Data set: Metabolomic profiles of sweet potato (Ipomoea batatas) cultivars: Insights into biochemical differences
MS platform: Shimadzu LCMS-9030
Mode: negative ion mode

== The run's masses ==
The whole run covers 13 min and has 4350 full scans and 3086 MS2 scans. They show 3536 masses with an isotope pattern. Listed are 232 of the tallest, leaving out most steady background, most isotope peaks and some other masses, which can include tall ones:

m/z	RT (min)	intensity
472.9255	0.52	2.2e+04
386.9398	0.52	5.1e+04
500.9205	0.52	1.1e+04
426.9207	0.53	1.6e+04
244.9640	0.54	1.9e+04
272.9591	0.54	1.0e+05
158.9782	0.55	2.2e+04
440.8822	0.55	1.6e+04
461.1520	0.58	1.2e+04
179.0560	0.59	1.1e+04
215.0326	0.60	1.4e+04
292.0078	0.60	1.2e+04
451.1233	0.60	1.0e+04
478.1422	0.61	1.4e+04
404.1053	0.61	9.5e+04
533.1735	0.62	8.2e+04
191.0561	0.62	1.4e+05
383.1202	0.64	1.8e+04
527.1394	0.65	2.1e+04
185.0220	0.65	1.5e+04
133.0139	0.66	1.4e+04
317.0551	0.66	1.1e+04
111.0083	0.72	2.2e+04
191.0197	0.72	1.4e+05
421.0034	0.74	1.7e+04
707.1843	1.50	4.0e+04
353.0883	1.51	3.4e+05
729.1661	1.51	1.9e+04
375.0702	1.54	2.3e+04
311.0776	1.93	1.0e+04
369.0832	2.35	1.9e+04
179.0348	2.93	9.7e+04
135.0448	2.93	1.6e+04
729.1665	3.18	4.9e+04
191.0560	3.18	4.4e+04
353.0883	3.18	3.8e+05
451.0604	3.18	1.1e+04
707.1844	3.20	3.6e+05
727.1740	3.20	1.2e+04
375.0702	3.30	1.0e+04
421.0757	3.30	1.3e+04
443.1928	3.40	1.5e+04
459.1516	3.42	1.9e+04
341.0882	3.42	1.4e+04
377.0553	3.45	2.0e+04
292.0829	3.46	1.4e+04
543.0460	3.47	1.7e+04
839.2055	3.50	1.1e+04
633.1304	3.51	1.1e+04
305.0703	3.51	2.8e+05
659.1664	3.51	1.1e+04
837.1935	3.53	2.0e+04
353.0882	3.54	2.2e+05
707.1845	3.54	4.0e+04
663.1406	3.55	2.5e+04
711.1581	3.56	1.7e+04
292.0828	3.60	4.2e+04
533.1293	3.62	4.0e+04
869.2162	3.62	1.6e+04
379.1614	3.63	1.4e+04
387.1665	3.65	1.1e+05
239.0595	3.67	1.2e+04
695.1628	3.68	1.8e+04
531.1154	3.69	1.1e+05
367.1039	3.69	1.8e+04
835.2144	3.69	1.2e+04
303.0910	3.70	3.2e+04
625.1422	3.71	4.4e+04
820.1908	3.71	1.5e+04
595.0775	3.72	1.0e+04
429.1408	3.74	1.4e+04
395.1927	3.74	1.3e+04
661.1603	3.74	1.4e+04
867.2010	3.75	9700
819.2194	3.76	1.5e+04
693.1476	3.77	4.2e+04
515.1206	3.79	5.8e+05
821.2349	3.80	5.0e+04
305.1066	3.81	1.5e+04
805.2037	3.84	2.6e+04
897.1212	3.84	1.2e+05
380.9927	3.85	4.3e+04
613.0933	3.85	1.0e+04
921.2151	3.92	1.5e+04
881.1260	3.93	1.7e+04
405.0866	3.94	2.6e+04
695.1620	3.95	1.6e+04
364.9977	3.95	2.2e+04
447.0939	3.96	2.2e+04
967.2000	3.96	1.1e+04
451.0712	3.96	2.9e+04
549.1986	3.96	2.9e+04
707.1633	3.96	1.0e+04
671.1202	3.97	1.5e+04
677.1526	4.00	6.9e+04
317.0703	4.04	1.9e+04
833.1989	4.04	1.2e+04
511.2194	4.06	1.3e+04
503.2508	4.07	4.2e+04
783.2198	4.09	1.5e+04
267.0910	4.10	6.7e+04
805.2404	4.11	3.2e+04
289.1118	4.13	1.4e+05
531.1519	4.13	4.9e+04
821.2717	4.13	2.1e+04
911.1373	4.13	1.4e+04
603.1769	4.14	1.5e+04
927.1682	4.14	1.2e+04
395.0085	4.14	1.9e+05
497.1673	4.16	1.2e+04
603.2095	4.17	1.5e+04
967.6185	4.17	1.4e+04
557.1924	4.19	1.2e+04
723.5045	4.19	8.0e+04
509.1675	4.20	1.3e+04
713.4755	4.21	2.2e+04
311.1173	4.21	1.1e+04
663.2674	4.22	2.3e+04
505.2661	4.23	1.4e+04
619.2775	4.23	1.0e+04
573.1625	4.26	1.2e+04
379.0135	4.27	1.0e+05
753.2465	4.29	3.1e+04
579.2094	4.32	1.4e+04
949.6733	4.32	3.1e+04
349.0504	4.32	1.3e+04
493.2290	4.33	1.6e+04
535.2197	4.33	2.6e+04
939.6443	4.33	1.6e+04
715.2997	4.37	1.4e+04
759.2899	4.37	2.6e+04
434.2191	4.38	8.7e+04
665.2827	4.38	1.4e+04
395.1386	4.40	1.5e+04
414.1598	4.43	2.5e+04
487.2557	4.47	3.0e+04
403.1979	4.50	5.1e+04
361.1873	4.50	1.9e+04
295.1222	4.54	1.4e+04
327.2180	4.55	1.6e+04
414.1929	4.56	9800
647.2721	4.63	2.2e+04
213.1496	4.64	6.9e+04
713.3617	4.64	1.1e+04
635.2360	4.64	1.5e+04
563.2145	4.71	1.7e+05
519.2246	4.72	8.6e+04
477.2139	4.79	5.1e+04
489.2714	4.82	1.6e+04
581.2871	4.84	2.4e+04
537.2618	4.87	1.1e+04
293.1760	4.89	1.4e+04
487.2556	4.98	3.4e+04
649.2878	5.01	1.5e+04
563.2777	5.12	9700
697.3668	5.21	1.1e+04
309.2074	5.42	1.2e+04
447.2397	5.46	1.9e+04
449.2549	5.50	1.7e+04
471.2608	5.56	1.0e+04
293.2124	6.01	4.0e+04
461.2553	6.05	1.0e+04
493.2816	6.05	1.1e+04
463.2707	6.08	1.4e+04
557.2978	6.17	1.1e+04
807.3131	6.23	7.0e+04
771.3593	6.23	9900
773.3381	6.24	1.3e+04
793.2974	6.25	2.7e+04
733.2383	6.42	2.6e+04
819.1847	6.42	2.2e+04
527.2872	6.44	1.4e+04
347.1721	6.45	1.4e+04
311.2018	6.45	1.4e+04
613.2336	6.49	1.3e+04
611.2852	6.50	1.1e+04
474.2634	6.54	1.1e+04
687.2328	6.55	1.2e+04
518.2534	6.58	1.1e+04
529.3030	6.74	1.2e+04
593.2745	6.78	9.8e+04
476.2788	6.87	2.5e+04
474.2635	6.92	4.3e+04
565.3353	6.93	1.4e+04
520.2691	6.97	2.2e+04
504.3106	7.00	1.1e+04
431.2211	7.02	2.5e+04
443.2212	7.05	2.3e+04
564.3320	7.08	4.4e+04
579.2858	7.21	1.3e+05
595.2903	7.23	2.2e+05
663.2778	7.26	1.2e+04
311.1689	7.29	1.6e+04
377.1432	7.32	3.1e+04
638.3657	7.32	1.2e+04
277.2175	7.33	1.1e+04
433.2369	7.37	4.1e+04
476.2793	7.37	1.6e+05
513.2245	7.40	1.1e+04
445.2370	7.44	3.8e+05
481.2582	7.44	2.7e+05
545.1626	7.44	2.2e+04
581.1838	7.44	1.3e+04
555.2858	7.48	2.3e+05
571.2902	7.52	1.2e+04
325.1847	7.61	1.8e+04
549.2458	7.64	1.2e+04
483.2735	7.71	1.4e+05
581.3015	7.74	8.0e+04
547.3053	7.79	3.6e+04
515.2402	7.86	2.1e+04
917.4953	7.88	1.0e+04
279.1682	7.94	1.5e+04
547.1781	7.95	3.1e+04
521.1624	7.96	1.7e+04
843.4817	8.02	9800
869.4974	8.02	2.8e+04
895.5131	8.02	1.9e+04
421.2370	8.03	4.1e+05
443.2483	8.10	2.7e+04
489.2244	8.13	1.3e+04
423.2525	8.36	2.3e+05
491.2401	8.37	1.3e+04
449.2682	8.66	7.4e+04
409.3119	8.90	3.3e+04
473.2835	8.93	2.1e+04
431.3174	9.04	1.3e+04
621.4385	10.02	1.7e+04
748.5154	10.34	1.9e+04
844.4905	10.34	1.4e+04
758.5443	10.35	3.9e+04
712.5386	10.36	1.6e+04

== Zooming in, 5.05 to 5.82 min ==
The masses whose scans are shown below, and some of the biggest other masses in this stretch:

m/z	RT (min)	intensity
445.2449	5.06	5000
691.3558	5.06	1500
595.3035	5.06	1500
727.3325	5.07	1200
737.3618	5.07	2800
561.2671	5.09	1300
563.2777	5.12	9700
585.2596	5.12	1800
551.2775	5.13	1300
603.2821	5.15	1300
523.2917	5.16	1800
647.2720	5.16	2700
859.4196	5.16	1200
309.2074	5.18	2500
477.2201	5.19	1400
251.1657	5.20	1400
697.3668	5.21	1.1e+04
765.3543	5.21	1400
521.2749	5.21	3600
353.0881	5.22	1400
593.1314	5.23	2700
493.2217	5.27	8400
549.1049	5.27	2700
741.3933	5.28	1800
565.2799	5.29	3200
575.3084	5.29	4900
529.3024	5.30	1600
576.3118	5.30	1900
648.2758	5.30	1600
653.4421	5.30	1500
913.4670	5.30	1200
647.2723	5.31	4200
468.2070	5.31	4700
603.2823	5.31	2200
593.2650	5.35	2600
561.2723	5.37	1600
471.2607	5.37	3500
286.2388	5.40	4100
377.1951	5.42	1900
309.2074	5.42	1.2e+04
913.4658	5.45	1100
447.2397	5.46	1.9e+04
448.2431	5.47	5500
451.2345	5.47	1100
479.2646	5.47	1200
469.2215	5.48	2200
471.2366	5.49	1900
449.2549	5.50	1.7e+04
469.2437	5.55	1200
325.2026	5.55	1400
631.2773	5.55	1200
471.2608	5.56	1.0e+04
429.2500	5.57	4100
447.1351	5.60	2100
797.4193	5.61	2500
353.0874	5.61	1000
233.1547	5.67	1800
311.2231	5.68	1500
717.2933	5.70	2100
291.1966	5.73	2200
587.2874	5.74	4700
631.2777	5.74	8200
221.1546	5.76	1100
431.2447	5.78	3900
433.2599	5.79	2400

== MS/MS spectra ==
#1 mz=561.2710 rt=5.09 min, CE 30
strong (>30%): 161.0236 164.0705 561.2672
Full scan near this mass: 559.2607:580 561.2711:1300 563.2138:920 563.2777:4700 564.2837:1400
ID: C30H41O10-; most likely C30H42O10 as [M-H]-. No structure assigned. A better scan would help confirm this. Confidence 0.86.
Peaks: 161.0236: C9H5O3- | 561.2672: precursor

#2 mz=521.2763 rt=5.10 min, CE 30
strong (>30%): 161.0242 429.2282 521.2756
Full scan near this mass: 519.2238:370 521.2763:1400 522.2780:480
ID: C28H41O9-; most likely C28H42O9 as [M-H]-. No structure assigned. A better scan would help confirm this. Confidence 0.93.
Peaks: 161.0242: C9H5O3- | 429.2282: C25H33O6- | 521.2756: precursor

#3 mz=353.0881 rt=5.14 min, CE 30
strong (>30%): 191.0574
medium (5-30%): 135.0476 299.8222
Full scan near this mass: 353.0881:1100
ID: The ion is C16H17O9-. A better scan would help confirm this.

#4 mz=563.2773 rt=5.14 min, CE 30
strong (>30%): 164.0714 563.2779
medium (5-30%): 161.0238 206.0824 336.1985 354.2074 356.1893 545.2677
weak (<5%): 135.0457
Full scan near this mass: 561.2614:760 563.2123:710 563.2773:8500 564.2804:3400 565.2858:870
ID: Best ion formula, uncertain: C32H39N2O7-. Confidence 0.73.
Peaks: 135.0457: C8H7O2- | 161.0238: C9H5O3- | 164.0714: C9H10NO2- | 206.0824: C11H12NO3- | 354.2074: C22H28NO3- | 356.1893: C24H24N2O-• | 563.2779: precursor

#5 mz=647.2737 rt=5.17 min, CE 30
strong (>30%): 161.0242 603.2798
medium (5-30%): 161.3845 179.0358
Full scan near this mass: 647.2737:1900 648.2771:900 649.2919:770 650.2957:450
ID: C33H43O13-; most likely C33H44O13 as [M-H]-. No structure assigned. Confidence 0.97.
Peaks: 161.0242: C9H5O3- | 603.2798: C32H43O11-

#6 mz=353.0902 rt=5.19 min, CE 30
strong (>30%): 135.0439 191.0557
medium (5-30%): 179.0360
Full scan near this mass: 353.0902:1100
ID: [M-H]- of C16H18O9, probably Chlorogenic Acid, O=C(C=Cc1ccc(O)c(O)c1)OC1CC(O)(C(=O)O)CC(O)C1O. Confidence 0.86. Likely class: Cinnamic acids and derivatives.
Chance of each structure for C16H18O9 [M-H]-: Chlorogenic Acid, O=C(C=Cc1ccc(O)c(O)c1)OC1CC(O)(C(=O)O)CC(O)C1O (86%) | Cryptochlorogenic acid, O=C(C=Cc1ccc(O)c(O)c1)OC1C(O)CC(O)(C(=O)O)CC1O (4%) | none of these (10%)
Peaks: 191.0557: C7H11O6- quinate

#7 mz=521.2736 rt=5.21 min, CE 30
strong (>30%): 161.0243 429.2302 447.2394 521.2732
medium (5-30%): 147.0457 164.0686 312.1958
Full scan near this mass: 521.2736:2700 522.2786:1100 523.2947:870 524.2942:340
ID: Best ion formula, uncertain: C28H41O9-. A better scan would help confirm this. Confidence 0.88.
Peaks: 147.0457: C9H7O2- | 161.0243: C9H5O3- | 447.2394: C25H35O7- | 521.2732: precursor

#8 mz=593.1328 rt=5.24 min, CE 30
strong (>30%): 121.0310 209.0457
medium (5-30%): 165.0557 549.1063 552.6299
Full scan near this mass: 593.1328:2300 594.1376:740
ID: C30H25O13-; most likely C30H26O13 as [M-H]-. No structure assigned. A better scan would help confirm this. Confidence 0.87.
Chance of each structure for C30H26O13 [M-H]-: O=C(O)c1ccc(C(=O)OCCOC(=O)c2ccc(C(=O)OCCOC(=O)c3ccc(C(=O)OCCO)cc3)cc2)cc1 (24%) | none of these (76%)
Peaks: 165.0557: C9H9O3- | 209.0457: C10H9O5-

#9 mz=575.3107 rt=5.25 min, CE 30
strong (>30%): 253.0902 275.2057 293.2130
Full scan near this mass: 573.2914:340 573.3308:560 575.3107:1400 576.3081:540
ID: Best ion formula, uncertain: C28H47O12-. A better scan would help confirm this. Confidence 0.90.
Peaks: 293.2130: C18H29O3-

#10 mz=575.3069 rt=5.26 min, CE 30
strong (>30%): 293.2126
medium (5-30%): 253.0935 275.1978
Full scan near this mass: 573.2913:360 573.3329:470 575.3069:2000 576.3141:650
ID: The ion is C28H47O12-. Confidence 0.99. Likely class: Fatty Acyls.
Peaks: 253.0935: C9H17O8- | 293.2126: C18H29O3-

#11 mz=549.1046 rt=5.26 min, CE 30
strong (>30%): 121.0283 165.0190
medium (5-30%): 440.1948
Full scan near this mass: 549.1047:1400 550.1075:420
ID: Best ion formula, uncertain: C28H21O12-. A better scan would help confirm this. Confidence 0.82.
Chance of each structure for C28H22O12 [M-H]-: O=C(O)c1ccc(C(=O)OCCOC(=O)c2ccc(C(=O)OCCOC(=O)c3ccc(C(=O)O)cc3)cc2)cc1 (26%) | none of these (74%)
Peaks: 165.0190: C8H5O4-

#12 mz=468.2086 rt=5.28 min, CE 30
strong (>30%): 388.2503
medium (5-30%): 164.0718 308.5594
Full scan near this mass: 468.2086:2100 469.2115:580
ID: Best ion formula, uncertain: C23H34NO7S-. Confidence 0.51.
Peaks: 164.0718: C9H10NO2- | 388.2503: C23H34NO4-

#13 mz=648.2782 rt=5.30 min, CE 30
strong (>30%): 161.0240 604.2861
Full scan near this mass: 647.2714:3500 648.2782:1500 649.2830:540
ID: Best ion formula, uncertain: C33H43O13-. The selected precursor is its M+1 isotope peak.

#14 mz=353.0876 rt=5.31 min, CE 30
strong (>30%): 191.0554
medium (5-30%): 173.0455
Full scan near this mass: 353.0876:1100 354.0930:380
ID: [M-H]- of C16H18O9; probably Chlorogenic Acid, O=C(C=Cc1ccc(O)c(O)c1)OC1CC(O)(C(=O)O)CC(O)C1O or a near isomer. Confidence 0.81.
Chance of each structure for C16H18O9 [M-H]-: Chlorogenic Acid, O=C(C=Cc1ccc(O)c(O)c1)OC1CC(O)(C(=O)O)CC(O)C1O (22%) | 1-Caffeoylquinic acid, O=C(C=Cc1ccc(O)c(O)c1)OC1(C(=O)O)CC(O)C(O)C(O)C1 (10%) | Cryptochlorogenic acid, O=C(C=Cc1ccc(O)c(O)c1)OC1C(O)CC(O)(C(=O)O)CC1O (9%) | none of these (59%)
Peaks: 173.0455: C7H9O5- | 191.0554: C7H11O6-

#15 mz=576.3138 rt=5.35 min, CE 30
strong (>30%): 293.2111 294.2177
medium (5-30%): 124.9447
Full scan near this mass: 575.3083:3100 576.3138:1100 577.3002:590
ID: The ion is C28H47O12-. The selected precursor is its M+1 isotope peak.

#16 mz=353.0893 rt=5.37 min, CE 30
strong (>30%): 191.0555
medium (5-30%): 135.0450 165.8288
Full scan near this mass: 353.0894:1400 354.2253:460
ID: Chlorogenic Acid, O=C(C=Cc1ccc(O)c(O)c1)OC1CC(O)(C(=O)O)CC(O)C1O or a close isomer (C16H18O9, [M-H]-). Confidence 0.92.
Chance of each structure for C16H18O9 [M-H]-: Chlorogenic Acid, O=C(C=Cc1ccc(O)c(O)c1)OC1CC(O)(C(=O)O)CC(O)C1O (24%) | Cryptochlorogenic acid, O=C(C=Cc1ccc(O)c(O)c1)OC1C(O)CC(O)(C(=O)O)CC1O (3%) | 1-Caffeoylquinic acid, O=C(C=Cc1ccc(O)c(O)c1)OC1(C(=O)O)CC(O)C(O)C(O)C1 (3%) | none of these (70%)
Peaks: 135.0450: C8H7O2- | 191.0555: C7H11O6-

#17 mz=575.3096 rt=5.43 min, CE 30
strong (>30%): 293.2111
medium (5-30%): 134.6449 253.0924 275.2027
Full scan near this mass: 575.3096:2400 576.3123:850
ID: The ion is C28H47O12-. Confidence 0.99. Likely class: Fatty Acyls.
Peaks: 253.0924: C9H17O8- | 293.2111: C18H29O3-

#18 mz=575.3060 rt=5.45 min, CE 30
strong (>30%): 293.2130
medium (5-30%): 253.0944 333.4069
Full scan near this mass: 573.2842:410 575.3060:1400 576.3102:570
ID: A weak lead: MGMG 18:3;O, C27H46O10, [M+HCOO]-. Confidence 0.71.
Peaks: 293.2130: C18H29O3-

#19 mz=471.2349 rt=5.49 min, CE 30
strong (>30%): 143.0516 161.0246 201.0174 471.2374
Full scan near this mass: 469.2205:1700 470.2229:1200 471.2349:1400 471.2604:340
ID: Best ion formula, uncertain: C25H36NaO7-. This ion alone may not settle the call.

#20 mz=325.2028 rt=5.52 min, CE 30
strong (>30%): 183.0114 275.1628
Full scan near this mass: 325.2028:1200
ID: The ion is C18H29O5-. A better scan would help confirm this.

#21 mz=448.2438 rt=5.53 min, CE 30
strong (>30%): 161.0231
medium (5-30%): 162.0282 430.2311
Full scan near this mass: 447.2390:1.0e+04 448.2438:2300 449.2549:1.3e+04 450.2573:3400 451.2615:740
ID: Best ion formula, uncertain: C25H35O7-. The selected precursor is its M+1 isotope peak.

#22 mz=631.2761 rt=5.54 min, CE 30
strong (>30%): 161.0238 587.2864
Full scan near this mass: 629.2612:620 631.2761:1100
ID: Best ion formula, uncertain: C33H43O12-. Confidence 0.67.
Peaks: 161.0238: C9H5O3- | 587.2864: C32H43O10-

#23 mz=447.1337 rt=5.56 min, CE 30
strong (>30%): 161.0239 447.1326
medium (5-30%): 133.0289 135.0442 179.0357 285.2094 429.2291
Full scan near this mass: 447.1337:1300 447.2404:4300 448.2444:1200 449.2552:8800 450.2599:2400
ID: Candidate ion formulas, none certain: C22H24ClN2O6- 0.12. The spectrum may be mixed.

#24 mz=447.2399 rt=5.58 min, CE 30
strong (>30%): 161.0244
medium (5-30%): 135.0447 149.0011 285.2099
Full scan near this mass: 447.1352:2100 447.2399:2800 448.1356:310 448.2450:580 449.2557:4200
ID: C25H35O7-; most likely C25H36O7 as [M-H]-. No structure assigned. A better scan would help confirm this. Confidence 0.92.
Peaks: 135.0447: C8H7O2- | 161.0244: C9H5O3-

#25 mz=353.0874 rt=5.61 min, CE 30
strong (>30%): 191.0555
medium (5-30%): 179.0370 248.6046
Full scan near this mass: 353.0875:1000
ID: [M-H]- of C16H18O9, probably Chlorogenic Acid, O=C(C=Cc1ccc(O)c(O)c1)OC1CC(O)(C(=O)O)CC(O)C1O. Confidence 0.78.
Chance of each structure for C16H18O9 [M-H]-: Chlorogenic Acid, O=C(C=Cc1ccc(O)c(O)c1)OC1CC(O)(C(=O)O)CC(O)C1O (78%) | Cryptochlorogenic acid, O=C(C=Cc1ccc(O)c(O)c1)OC1C(O)CC(O)(C(=O)O)CC1O (6%) | 1-Caffeoylquinic acid, O=C(C=Cc1ccc(O)c(O)c1)OC1(C(=O)O)CC(O)C(O)C(O)C1 (5%) | none of these (11%)
Peaks: 191.0555: C7H11O6- quinate

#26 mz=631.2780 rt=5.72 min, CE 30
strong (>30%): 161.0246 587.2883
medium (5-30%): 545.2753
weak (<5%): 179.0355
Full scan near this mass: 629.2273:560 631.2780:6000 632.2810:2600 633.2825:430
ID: Not annotated.

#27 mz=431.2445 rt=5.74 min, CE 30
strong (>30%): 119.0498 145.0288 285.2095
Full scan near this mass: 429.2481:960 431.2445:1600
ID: The ion is C25H35O6-. Confidence 0.99.
Peaks: 119.0498: C8H7O- | 145.0288: C9H5O2-

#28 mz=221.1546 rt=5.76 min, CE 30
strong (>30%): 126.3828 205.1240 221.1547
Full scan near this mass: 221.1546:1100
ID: C14H21O2-; most likely C14H22O2 as [M-H]-. No structure assigned. A better scan would help confirm this. Confidence 0.89.
Chance of each structure for C14H22O2 [M-H]-: 2,5-Di-tert-butylhydroquinone, CC(C)(C)c1cc(O)c(C(C)(C)C)cc1O (19%) | 2,6-Di-tert-butylhydroquinone, CC(C)(C)c1cc(O)cc(C(C)(C)C)c1O (10%) | none of these (71%)
Peaks: 205.1240: C13H17O2- | 221.1547: precursor

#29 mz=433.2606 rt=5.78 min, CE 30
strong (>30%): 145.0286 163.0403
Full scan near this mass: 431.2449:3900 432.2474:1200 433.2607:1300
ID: C25H37O6-; most likely C25H38O6 as [M-H]-. No structure assigned. A better scan would help confirm this. Confidence 0.92.
Chance of each structure for C25H38O6 [M-H]-: O=C(O)CCCCCCCC(O)CCCCCCCOC(=O)C=Cc1ccc(O)cc1 (in silico) (4%) | O=C(O)CCCCCCCCC(O)CCCCCCOC(=O)C=Cc1ccc(O)cc1 (in silico) (3%) | O=C(O)CCCCCCCCC(CCCCCCO)OC(=O)C=Cc1ccc(O)cc1 (in silico) (3%) | none of these (90%)
Peaks: 145.0286: C9H5O2- | 163.0403: C9H7O3-

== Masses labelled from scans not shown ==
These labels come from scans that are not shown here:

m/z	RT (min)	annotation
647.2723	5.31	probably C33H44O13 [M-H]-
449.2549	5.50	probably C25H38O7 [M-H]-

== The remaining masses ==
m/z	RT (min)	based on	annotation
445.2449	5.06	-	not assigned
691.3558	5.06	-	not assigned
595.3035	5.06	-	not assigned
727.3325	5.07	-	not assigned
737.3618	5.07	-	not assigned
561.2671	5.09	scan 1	probably C30H42O10 [M-H]-
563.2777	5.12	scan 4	tentatively C32H39N2O7-
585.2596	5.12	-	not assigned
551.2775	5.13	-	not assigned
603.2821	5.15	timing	probably an in-source fragment of the molecule that gives 647.2720 (C33H44O13)
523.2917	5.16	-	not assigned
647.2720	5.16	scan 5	probably C33H44O13 [M-H]-
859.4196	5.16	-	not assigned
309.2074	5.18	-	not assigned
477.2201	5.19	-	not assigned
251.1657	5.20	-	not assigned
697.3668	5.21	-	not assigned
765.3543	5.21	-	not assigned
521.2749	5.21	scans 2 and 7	probably C28H42O9 [M-H]-
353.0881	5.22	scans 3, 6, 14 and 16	likely Chlorogenic Acid, C16H18O9 [M-H]-
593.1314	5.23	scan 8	probably C30H26O13 [M-H]-
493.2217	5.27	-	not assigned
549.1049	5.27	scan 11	tentatively C28H21O12-
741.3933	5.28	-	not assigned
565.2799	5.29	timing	probably [M+Cl]- of the molecule that gives 575.3084 (tentatively MGMG 18:3;O)
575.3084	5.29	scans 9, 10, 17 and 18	tentatively MGMG 18:3;O, C27H46O10 [M+HCOO]-
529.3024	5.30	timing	probably [M-H]- of the molecule that gives 575.3084 (tentatively MGMG 18:3;O)
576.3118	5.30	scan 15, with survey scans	probably an isotope peak of 575.3084
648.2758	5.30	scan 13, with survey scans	probably an isotope peak of 647.2723
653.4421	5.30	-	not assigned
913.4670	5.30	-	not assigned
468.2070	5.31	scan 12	tentatively C23H34NO7S-
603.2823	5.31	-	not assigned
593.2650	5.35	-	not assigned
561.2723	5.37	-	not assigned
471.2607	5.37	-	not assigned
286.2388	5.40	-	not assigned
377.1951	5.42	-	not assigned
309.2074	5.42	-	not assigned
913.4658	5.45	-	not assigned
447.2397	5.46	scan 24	probably C25H36O7 [M-H]-
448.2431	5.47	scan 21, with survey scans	probably an isotope peak of 447.2397
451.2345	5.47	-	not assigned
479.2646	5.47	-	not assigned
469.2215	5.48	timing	probably [M+Na-2H]- of the molecule that gives 447.2397 (C25H36O7)
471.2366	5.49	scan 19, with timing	probably [M+Na-2H]- of the molecule that gives 449.2549 (C25H38O7)
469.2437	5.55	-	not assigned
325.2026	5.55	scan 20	probably C18H29O5-
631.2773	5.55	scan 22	tentatively C33H43O12-
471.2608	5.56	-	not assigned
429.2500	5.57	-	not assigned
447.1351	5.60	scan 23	not assigned
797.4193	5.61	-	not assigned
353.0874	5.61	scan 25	likely Chlorogenic Acid, C16H18O9 [M-H]-
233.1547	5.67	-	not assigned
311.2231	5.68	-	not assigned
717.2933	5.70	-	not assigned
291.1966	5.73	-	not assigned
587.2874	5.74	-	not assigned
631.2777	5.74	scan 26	not assigned
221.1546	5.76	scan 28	probably C14H22O2 [M-H]-
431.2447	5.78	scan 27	C25H35O6-
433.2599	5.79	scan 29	probably C25H38O6 [M-H]-

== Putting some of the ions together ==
- At 5.16 min, 2 masses probably come from one molecule, C33H44O13: 647.2720 [M-H]- and 603.2821 fragment.
- At 5.29 min, 3 masses probably come from one molecule, tentatively MGMG 18:3;O (C27H46O10): 575.3084 [M+HCOO]-, 529.3024 [M-H]- and 565.2799 [M+Cl]-.
- At 5.46 min, 2 masses probably come from one molecule, C25H36O7: 447.2397 [M-H]- and 469.2215 [M+Na-2H]-.
- At 5.50 min, 2 masses probably come from one molecule, C25H38O7: 449.2549 [M-H]- and 471.2366 [M+Na-2H]-.